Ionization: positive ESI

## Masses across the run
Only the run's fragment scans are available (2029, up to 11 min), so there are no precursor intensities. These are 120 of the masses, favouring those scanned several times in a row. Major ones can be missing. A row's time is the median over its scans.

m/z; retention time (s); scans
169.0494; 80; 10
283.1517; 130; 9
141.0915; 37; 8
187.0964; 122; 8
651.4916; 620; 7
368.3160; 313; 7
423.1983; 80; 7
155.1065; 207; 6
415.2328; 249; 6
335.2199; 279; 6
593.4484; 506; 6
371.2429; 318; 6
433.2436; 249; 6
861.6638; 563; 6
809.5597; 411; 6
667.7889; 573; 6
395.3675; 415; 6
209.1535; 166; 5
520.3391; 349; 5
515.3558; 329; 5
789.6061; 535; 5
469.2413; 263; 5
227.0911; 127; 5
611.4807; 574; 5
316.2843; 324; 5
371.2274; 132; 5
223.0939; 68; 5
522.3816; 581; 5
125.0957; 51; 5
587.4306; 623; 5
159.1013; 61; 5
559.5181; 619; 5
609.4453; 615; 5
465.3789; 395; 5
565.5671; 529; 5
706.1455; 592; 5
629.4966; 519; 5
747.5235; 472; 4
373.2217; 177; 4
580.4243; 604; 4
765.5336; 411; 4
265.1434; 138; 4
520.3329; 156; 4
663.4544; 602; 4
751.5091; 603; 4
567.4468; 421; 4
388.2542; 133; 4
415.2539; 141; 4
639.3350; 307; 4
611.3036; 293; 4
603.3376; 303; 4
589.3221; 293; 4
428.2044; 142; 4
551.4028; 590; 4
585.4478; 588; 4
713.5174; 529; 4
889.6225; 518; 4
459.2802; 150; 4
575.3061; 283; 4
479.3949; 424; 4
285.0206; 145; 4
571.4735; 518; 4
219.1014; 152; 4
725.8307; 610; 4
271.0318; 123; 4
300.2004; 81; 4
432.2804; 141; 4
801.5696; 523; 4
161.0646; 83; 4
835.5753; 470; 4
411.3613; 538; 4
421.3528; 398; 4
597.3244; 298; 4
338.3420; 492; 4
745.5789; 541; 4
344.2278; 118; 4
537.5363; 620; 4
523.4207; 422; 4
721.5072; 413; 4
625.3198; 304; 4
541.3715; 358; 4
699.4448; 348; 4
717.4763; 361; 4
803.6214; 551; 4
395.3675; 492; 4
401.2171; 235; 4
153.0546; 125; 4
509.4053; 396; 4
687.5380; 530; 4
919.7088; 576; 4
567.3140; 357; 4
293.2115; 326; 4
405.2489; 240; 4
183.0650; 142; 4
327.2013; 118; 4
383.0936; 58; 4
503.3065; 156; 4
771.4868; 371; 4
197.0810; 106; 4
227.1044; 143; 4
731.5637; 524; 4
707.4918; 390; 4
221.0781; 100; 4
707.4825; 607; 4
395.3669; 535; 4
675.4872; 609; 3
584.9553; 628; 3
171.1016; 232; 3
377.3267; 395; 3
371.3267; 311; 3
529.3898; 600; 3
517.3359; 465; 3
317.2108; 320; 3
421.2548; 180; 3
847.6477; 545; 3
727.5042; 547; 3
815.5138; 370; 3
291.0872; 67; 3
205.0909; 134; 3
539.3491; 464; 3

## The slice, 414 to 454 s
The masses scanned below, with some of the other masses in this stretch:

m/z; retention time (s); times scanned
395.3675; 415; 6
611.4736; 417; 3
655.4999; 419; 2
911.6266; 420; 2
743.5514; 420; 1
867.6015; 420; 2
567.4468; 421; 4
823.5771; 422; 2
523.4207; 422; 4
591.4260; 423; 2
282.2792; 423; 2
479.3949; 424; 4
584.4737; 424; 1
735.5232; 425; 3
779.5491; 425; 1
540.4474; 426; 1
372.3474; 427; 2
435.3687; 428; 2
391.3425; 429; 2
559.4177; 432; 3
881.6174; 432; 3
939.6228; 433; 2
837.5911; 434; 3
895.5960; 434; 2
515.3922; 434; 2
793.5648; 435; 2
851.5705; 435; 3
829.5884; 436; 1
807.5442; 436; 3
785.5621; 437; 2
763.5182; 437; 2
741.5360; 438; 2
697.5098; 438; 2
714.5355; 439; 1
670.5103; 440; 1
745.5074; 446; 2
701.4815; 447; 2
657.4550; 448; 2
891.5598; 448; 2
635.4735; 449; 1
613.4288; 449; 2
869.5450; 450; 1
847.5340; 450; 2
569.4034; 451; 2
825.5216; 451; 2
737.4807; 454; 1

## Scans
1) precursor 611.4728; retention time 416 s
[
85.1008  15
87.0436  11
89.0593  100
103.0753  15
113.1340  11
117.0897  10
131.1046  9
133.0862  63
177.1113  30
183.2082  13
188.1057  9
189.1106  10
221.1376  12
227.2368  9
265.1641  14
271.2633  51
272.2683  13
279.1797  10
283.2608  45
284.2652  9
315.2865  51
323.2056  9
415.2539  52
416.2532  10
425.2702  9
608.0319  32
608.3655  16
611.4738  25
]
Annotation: Likely formula C32H66O10 ([M+H]+, ion C32H67O10+). (p = 0.85).
Assigned peaks:
  611.4738 C32H67O10+ precursor
  415.2539 C18H39O10+ (loss of C14H28)
  323.2056 C15H31O7+
  279.1797 C13H27O6+
  271.2633 C17H35O2+
  265.1641 C12H25O6+
  227.2368 C15H31O+
  221.1376 C10H21O5+
  177.1113 C8H17O4+
  133.0862 C6H13O3+
  103.0753 C5H11O2+
  89.0593 C4H9O2+
  87.0436 C4H7O2+
  85.1008 C6H13+
Chance of each structure for C32H66O10 [M+H]+:
  CCCCCCCCCCCCCCOCCOCCOCCOCCOCCOCCOCCOCCOCCO, p=21%
  not listed, p=79%

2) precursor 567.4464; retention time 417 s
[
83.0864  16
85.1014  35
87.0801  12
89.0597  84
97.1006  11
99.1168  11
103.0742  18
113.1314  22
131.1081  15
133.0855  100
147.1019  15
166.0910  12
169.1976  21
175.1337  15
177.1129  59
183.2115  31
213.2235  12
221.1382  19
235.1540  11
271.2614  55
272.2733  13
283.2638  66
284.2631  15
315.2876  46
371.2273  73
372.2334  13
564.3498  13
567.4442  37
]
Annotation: Likely formula C30H62O9 ([M+H]+, ion C30H63O9+). This scan alone may not settle the call. (p = 0.77).
Assigned peaks:
  567.4442 C30H63O9+ precursor
  371.2273 C16H35O9+ (loss of C14H28)
  283.2638 C18H35O2+
  235.1540 C11H23O5+
  221.1382 C10H21O5+
  183.2115 C13H27+
  177.1129 C8H17O4+
  175.1337 C9H19O3+
  147.1019 C7H15O3+
  133.0855 C6H13O3+
  113.1314 C8H17+
  99.1168 C7H15+
  97.1006 C7H13+
  89.0597 C4H9O2+
  87.0801 C5H11O+
  85.1014 C6H13+
  83.0864 C6H11+
Chance of each structure for C30H62O9 [M+H]+:
  CCCCCCCCCCCCCCOCCOCCOCCOCCOCCOCCOCCOCCO, p=32%
  not listed, p=68%

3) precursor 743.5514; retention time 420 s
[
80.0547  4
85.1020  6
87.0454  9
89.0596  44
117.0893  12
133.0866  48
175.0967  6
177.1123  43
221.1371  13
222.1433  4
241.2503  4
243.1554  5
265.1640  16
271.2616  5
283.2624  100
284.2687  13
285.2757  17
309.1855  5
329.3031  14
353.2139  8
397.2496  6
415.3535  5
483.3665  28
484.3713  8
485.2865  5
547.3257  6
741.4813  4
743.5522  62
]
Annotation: Likely formula C38H78O13 ([M+H]+, ion C38H79O13+). (p = 0.75). Likely class: Organooxygen compounds.
Assigned peaks:
  743.5522 C38H79O13+ precursor
  309.1855 C21H25O2+
  283.2624 C18H35O2+
  265.1640 C12H25O6+
  221.1371 C10H21O5+
  177.1123 C8H17O4+
  175.0967 C8H15O4+
  133.0866 C6H13O3+
  89.0596 C4H9O2+
  85.1020 C6H13+
Chance of each structure for C38H78O13 [M+H]+:
  CCCCCCCCCCCCCCOCCOCCOCCOCCOCCOCCOCCOCCOCCOCCOCCOCCO, p=46%
  not listed, p=54%

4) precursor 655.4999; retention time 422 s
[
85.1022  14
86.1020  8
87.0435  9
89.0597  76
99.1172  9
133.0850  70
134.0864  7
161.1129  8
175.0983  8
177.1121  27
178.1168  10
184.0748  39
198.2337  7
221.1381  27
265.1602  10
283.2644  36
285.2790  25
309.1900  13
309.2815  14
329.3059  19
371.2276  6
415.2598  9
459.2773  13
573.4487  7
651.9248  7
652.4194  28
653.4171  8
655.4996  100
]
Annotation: Small ions: 99.1172 C7H15+, 89.0597 C4H9O2+, 87.0435 C4H7O2+.

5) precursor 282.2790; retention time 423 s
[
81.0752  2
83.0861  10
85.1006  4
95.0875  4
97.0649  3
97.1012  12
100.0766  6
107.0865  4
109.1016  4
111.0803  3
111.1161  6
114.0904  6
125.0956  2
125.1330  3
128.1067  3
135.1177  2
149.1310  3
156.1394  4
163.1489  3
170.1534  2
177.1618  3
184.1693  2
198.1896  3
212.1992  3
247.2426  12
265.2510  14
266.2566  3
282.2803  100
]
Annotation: Ion formula C18H36NO+; adduct and structure open. (p = 1.00). Likely class: Fatty Acyls.
Assigned peaks:
  282.2803 C18H36NO+ precursor
  247.2426 C18H31+ (loss of H2O + NH3)
  184.1693 C11H22NO+ (loss of C7H14)
  170.1534 C10H20NO+ (loss of C8H16)
  128.1067 C7H14NO+ (loss of C11H22)
  125.1330 C9H17+ (loss of C9H19NO)
  125.0956 C8H13O+ (loss of C10H23N)
  114.0904 C6H12NO+ (loss of C12H24)
  111.1161 C8H15+ (loss of C10H21NO)
  111.0803 C7H11O+ (loss of C11H25N)
  109.1016 C8H13+ (loss of C10H23NO)
  97.1012 C7H13+ (loss of C11H23NO)
  97.0649 C6H9O+ (loss of C12H27N)
  85.1006 C6H13+ (loss of C12H23NO)
  83.0861 C6H11+ (loss of C12H25NO)

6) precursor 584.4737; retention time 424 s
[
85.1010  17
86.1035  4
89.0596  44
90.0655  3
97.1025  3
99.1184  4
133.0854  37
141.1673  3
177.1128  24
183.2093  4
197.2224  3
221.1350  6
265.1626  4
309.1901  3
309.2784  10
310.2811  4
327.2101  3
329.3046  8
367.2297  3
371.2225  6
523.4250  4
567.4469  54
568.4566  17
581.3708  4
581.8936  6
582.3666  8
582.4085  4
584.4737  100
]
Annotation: Elutes with scan 2, and together they fit one molecule, C30H62O9, as [M+H]+ there and [M+NH4]+ here. Tentatively CCCCCCCCCCCCCCOCCOCCOCCOCCOCCOCCOCCOCCO or a related isomer (C30H62O9, [M+NH4]+). This scan alone may not settle the call. (p = 0.62).
Assigned peaks:
  584.4737 C30H66NO9+ precursor
  567.4469 C30H63O9+ (loss of NH3)
  309.2784 C20H37O2+
  309.1901 C14H29O7+
  177.1128 C8H17O4+
  133.0854 C6H13O3+
  89.0596 C4H9O2+
  85.1010 C6H13+

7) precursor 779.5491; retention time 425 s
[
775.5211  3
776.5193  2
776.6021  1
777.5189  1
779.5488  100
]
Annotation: Best ion formula, uncertain: C39H80NaO13+. This ion alone may not settle the call.

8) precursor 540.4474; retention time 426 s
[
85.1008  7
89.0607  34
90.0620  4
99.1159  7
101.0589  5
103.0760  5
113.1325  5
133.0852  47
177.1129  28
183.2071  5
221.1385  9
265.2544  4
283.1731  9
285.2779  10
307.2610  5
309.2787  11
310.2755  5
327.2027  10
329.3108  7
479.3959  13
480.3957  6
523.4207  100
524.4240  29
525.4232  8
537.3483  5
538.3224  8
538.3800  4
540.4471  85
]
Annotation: Best ion formula, uncertain: C28H62NO8+. This scan alone may not settle the call. (p = 0.73).
Assigned peaks:
  540.4471 C28H62NO8+ precursor
  523.4207 C28H59O8+ (loss of NH3)
  285.2779 C18H37O2+
  113.1325 C8H17+
  103.0760 C5H11O2+
  101.0589 C5H9O2+
  99.1159 C7H15+
  85.1008 C6H13+
Chance of each structure for C28H58O8 [M+NH4]+:
  CCCCCCCCCCCCCCOCCOCCOCCOCCOCCOCCOCCO, p=24%
  not listed, p=76%

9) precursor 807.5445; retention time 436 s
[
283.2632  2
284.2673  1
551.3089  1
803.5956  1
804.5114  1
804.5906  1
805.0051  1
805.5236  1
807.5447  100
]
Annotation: Best ion formula, uncertain: C40H80NaO14+. This ion alone may not settle the call.

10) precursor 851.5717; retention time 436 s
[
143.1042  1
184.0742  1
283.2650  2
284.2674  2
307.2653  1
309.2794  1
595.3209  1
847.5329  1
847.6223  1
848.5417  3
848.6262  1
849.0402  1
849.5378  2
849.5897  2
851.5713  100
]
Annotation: Best ion formula, uncertain: C42H84NaO15+. This ion alone may not settle the call.

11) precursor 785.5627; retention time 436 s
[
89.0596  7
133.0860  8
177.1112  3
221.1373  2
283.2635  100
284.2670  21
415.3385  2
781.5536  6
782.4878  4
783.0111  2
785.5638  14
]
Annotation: Tentatively CCCCCCCCCCCCCCCC(=O)OCCOCCOCCOCCOCCOCCOCCOCCOCCOCCOCCOCCO or a related isomer (C40H80O14, [M+H]+). (p = 0.67).
Assigned peaks:
  785.5638 C40H81O14+ precursor
  283.2635 C18H35O2+
  133.0860 C6H13O3+
  89.0596 C4H9O2+

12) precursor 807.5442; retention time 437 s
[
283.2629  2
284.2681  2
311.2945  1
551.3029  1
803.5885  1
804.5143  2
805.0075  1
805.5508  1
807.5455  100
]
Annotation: Elutes with scan 11, and the two masses fit one molecule, C40H80O14, as [M+H]+ there and [M+Na]+ here. That would make the ion C40H80NaO14+.

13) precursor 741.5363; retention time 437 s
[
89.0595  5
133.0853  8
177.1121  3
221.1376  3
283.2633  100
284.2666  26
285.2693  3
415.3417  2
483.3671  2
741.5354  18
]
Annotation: Tentatively CCCCCCCCCCCCCCCC(=O)OCCOCCOCCOCCOCCOCCOCCOCCOCCOCCOCCO or a related isomer (C38H76O13, [M+H]+). (p = 0.67).
Assigned peaks:
  741.5354 C38H77O13+ precursor
  283.2633 C18H35O2+
  133.0853 C6H13O3+
  89.0595 C4H9O2+

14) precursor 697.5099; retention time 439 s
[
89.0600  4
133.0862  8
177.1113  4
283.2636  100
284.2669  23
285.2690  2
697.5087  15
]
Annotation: Tentatively CCCCCCCCCCCCCCCC(=O)OCCOCCOCCOCCOCCOCCOCCOCCOCCOCCO or a related isomer (C36H72O12, [M+H]+). (p = 0.64). Likely class: Fatty Acyls.
Assigned peaks:
  697.5087 C36H73O12+ precursor
  283.2636 C18H35O2+
  133.0862 C6H13O3+
  89.0600 C4H9O2+

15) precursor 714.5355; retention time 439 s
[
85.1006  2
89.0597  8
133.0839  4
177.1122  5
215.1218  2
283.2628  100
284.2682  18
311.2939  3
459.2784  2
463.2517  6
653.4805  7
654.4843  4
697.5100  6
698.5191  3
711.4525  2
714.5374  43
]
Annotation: Comes out with scan 14, and the two masses fit one molecule, C36H72O12, as [M+H]+ there and [M+NH4]+ here. Likely CCCCCCCCCCCCCCCC(=O)OCCOCCOCCOCCOCCOCCOCCOCCOCCOCCO or a close isomer (C36H72O12, [M+NH4]+). (p = 0.71). Likely class: Fatty Acyls.
Assigned peaks:
  714.5374 C36H76NO12+ precursor
  697.5100 C36H73O12+ (loss of NH3)
  283.2628 C18H35O2+
  177.1122 C8H17O4+
  89.0597 C4H9O2+

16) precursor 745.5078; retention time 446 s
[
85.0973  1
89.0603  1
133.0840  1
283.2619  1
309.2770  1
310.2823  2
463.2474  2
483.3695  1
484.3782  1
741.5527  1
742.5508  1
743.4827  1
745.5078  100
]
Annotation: Best ion formula, uncertain: C38H74NaO12+. This scan alone may not settle the call.

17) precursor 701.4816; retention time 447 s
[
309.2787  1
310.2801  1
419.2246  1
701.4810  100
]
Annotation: Likely CCCCCCCCC=CCCCCCCCC(=O)OCCOCCOCCOCCOCCOCCOCCOCCOCCO or a close isomer (C36H70O11, [M+Na]+). (p = 0.73).
Assigned peaks:
  701.4810 C36H70NaO11+ precursor
  419.2246 C18H36NaO9+
  309.2787 C20H37O2+

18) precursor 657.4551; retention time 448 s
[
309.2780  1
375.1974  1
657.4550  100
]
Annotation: Ion formula C34H66NaO10+; adduct and structure open. This scan alone may not settle the call.

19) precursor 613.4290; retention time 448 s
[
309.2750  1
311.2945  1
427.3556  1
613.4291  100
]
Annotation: Best ion formula, uncertain: C32H62NaO9+. This scan alone may not settle the call. (p = 0.82).
Assigned peaks:
  613.4291 C32H62NaO9+ precursor
  427.3556 C29H47O2+
  311.2945 C20H39O2+

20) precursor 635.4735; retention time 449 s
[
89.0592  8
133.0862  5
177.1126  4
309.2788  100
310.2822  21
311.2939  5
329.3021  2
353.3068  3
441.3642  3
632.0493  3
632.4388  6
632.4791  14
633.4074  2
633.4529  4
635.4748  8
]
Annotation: Tentatively CCCCCCCCC=CCCCCCCCC(=O)OCCOCCOCCOCCOCCOCCOCCOCCO or a related isomer (C34H66O10, [M+H]+). (p = 0.53).
Assigned peaks:
  635.4748 C34H67O10+ precursor
  311.2939 C20H39O2+
  309.2788 C20H37O2+

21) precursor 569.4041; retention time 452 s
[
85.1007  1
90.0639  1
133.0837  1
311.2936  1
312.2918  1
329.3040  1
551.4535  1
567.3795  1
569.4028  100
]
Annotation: Best ion formula, uncertain: C30H58NaO8+. This scan alone may not settle the call.

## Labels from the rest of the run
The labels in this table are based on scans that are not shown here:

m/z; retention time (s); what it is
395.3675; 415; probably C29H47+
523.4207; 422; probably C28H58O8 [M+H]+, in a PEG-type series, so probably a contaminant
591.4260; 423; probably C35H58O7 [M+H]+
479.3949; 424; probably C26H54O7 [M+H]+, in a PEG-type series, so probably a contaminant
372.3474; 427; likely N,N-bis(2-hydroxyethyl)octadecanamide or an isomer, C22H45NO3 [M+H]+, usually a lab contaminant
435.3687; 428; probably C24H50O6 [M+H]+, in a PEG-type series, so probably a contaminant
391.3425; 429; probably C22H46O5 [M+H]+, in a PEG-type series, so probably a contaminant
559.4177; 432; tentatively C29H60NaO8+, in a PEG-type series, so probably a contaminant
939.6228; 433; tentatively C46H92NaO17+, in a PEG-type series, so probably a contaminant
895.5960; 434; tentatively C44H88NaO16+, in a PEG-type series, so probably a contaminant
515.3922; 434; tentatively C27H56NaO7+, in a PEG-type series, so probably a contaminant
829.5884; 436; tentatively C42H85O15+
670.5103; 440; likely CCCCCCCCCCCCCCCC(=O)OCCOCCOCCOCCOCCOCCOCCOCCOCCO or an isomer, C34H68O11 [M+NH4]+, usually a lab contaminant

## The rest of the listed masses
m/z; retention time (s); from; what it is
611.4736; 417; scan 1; probably C32H66O10 [M+H]+, in a PEG-type series, so probably a contaminant
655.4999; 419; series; probably a PEG-type polymer or detergent, in a series 44.026 Da apart in neutral mass
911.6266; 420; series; probably a PEG-type polymer or detergent, in a series 44.026 Da apart in neutral mass
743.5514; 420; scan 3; probably C38H78O13 [M+H]+, in a PEG-type series, so probably a contaminant
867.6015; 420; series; probably a PEG-type polymer or detergent, in a series 44.026 Da apart in neutral mass
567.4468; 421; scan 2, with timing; probably [M+H]+ of the molecule that gives 584.4737 (tentatively CCCCCCCCCCCCCCOCCOCCOCCOCCOCCOCCOCCOCCO or an isomer), usually a lab contaminant
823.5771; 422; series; probably a PEG-type polymer or detergent, in a series 44.026 Da apart in neutral mass
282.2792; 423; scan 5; C18H36NO+
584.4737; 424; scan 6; tentatively CCCCCCCCCCCCCCOCCOCCOCCOCCOCCOCCOCCOCCO or an isomer, C30H62O9 [M+NH4]+, usually a lab contaminant
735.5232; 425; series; probably a PEG-type polymer or detergent, in a series 44.026 Da apart in neutral mass
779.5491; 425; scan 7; tentatively C39H80NaO13+, in a PEG-type series, so probably a contaminant
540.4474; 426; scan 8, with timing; probably [M+NH4]+ of the molecule that gives 523.4207 (C28H58O8), in a PEG-type series, so probably a contaminant
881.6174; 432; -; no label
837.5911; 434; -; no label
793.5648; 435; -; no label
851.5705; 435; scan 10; tentatively C42H84NaO15+, in a PEG-type series, so probably a contaminant
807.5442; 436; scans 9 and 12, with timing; probably [M+Na]+ of the molecule that gives 785.5621 (C40H80O14), usually a lab contaminant
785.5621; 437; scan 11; tentatively CCCCCCCCCCCCCCCC(=O)OCCOCCOCCOCCOCCOCCOCCOCCOCCOCCOCCOCCO or an isomer, C40H80O14 [M+H]+, usually a lab contaminant
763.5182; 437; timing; probably [M+Na]+ of the molecule that gives 741.5360 (C38H76O13), usually a lab contaminant
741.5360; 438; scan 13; tentatively CCCCCCCCCCCCCCCC(=O)OCCOCCOCCOCCOCCOCCOCCOCCOCCOCCOCCO or an isomer, C38H76O13 [M+H]+, usually a lab contaminant
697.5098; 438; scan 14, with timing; probably [M+H]+ of the molecule that gives 714.5355 (C36H72O12), usually a lab contaminant
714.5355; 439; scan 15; likely CCCCCCCCCCCCCCCC(=O)OCCOCCOCCOCCOCCOCCOCCOCCOCCOCCO or an isomer, C36H72O12 [M+NH4]+, usually a lab contaminant
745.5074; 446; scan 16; tentatively C38H74NaO12+, in a PEG-type series, so probably a contaminant
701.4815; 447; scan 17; likely CCCCCCCCC=CCCCCCCCC(=O)OCCOCCOCCOCCOCCOCCOCCOCCOCCO or an isomer, C36H70O11 [M+Na]+, usually a lab contaminant
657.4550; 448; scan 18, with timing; probably [M+Na]+ of the molecule that gives 635.4735 (C34H66O10), usually a lab contaminant
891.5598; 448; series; probably a PEG-type polymer or detergent, in a series 44.026 Da apart in neutral mass
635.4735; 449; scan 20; tentatively CCCCCCCCC=CCCCCCCCC(=O)OCCOCCOCCOCCOCCOCCOCCOCCO or an isomer, C34H66O10 [M+H]+, usually a lab contaminant
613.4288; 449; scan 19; tentatively C32H62NaO9+, in a PEG-type series, so probably a contaminant
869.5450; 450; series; probably a PEG-type polymer or detergent, in a series 44.026 Da apart in neutral mass
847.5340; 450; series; probably a PEG-type polymer or detergent, in a series 44.026 Da apart in neutral mass
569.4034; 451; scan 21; tentatively C30H58NaO8+, in a PEG-type series, so probably a contaminant
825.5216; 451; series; probably a PEG-type polymer or detergent, in a series 44.026 Da apart in neutral mass
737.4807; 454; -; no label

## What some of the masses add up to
- At 422 s, 2 masses probably come from one molecule, C28H58O8, in a PEG-type series, so probably a contaminant: 523.4207 [M+H]+ and 540.4474 [M+NH4]+.
- At 424 s, 2 masses probably come from one molecule, tentatively CCCCCCCCCCCCCCOCCOCCOCCOCCOCCOCCOCCOCCO or an isomer (C30H62O9), usually a lab contaminant: 584.4737 [M+NH4]+ and 567.4468 [M+H]+.
- At 437 s, 2 masses probably come from one molecule, tentatively CCCCCCCCCCCCCCCC(=O)OCCOCCOCCOCCOCCOCCOCCOCCOCCOCCOCCOCCO or an isomer (C40H80O14), usually a lab contaminant: 785.5621 [M+H]+ and 807.5442 [M+Na]+.
- At 438 s, 2 masses probably come from one molecule, tentatively CCCCCCCCCCCCCCCC(=O)OCCOCCOCCOCCOCCOCCOCCOCCOCCOCCOCCO or an isomer (C38H76O13), usually a lab contaminant: 741.5360 [M+H]+ and 763.5182 [M+Na]+.
- At 439 s, 2 masses probably come from one molecule, likely CCCCCCCCCCCCCCCC(=O)OCCOCCOCCOCCOCCOCCOCCOCCOCCOCCO or an isomer (C36H72O12), usually a lab contaminant: 714.5355 [M+NH4]+ and 697.5098 [M+H]+.
- At 449 s, 2 masses probably come from one molecule, tentatively CCCCCCCCC=CCCCCCCCC(=O)OCCOCCOCCOCCOCCOCCOCCOCCO or an isomer (C34H66O10), usually a lab contaminant: 635.4735 [M+H]+ and 657.4550 [M+Na]+.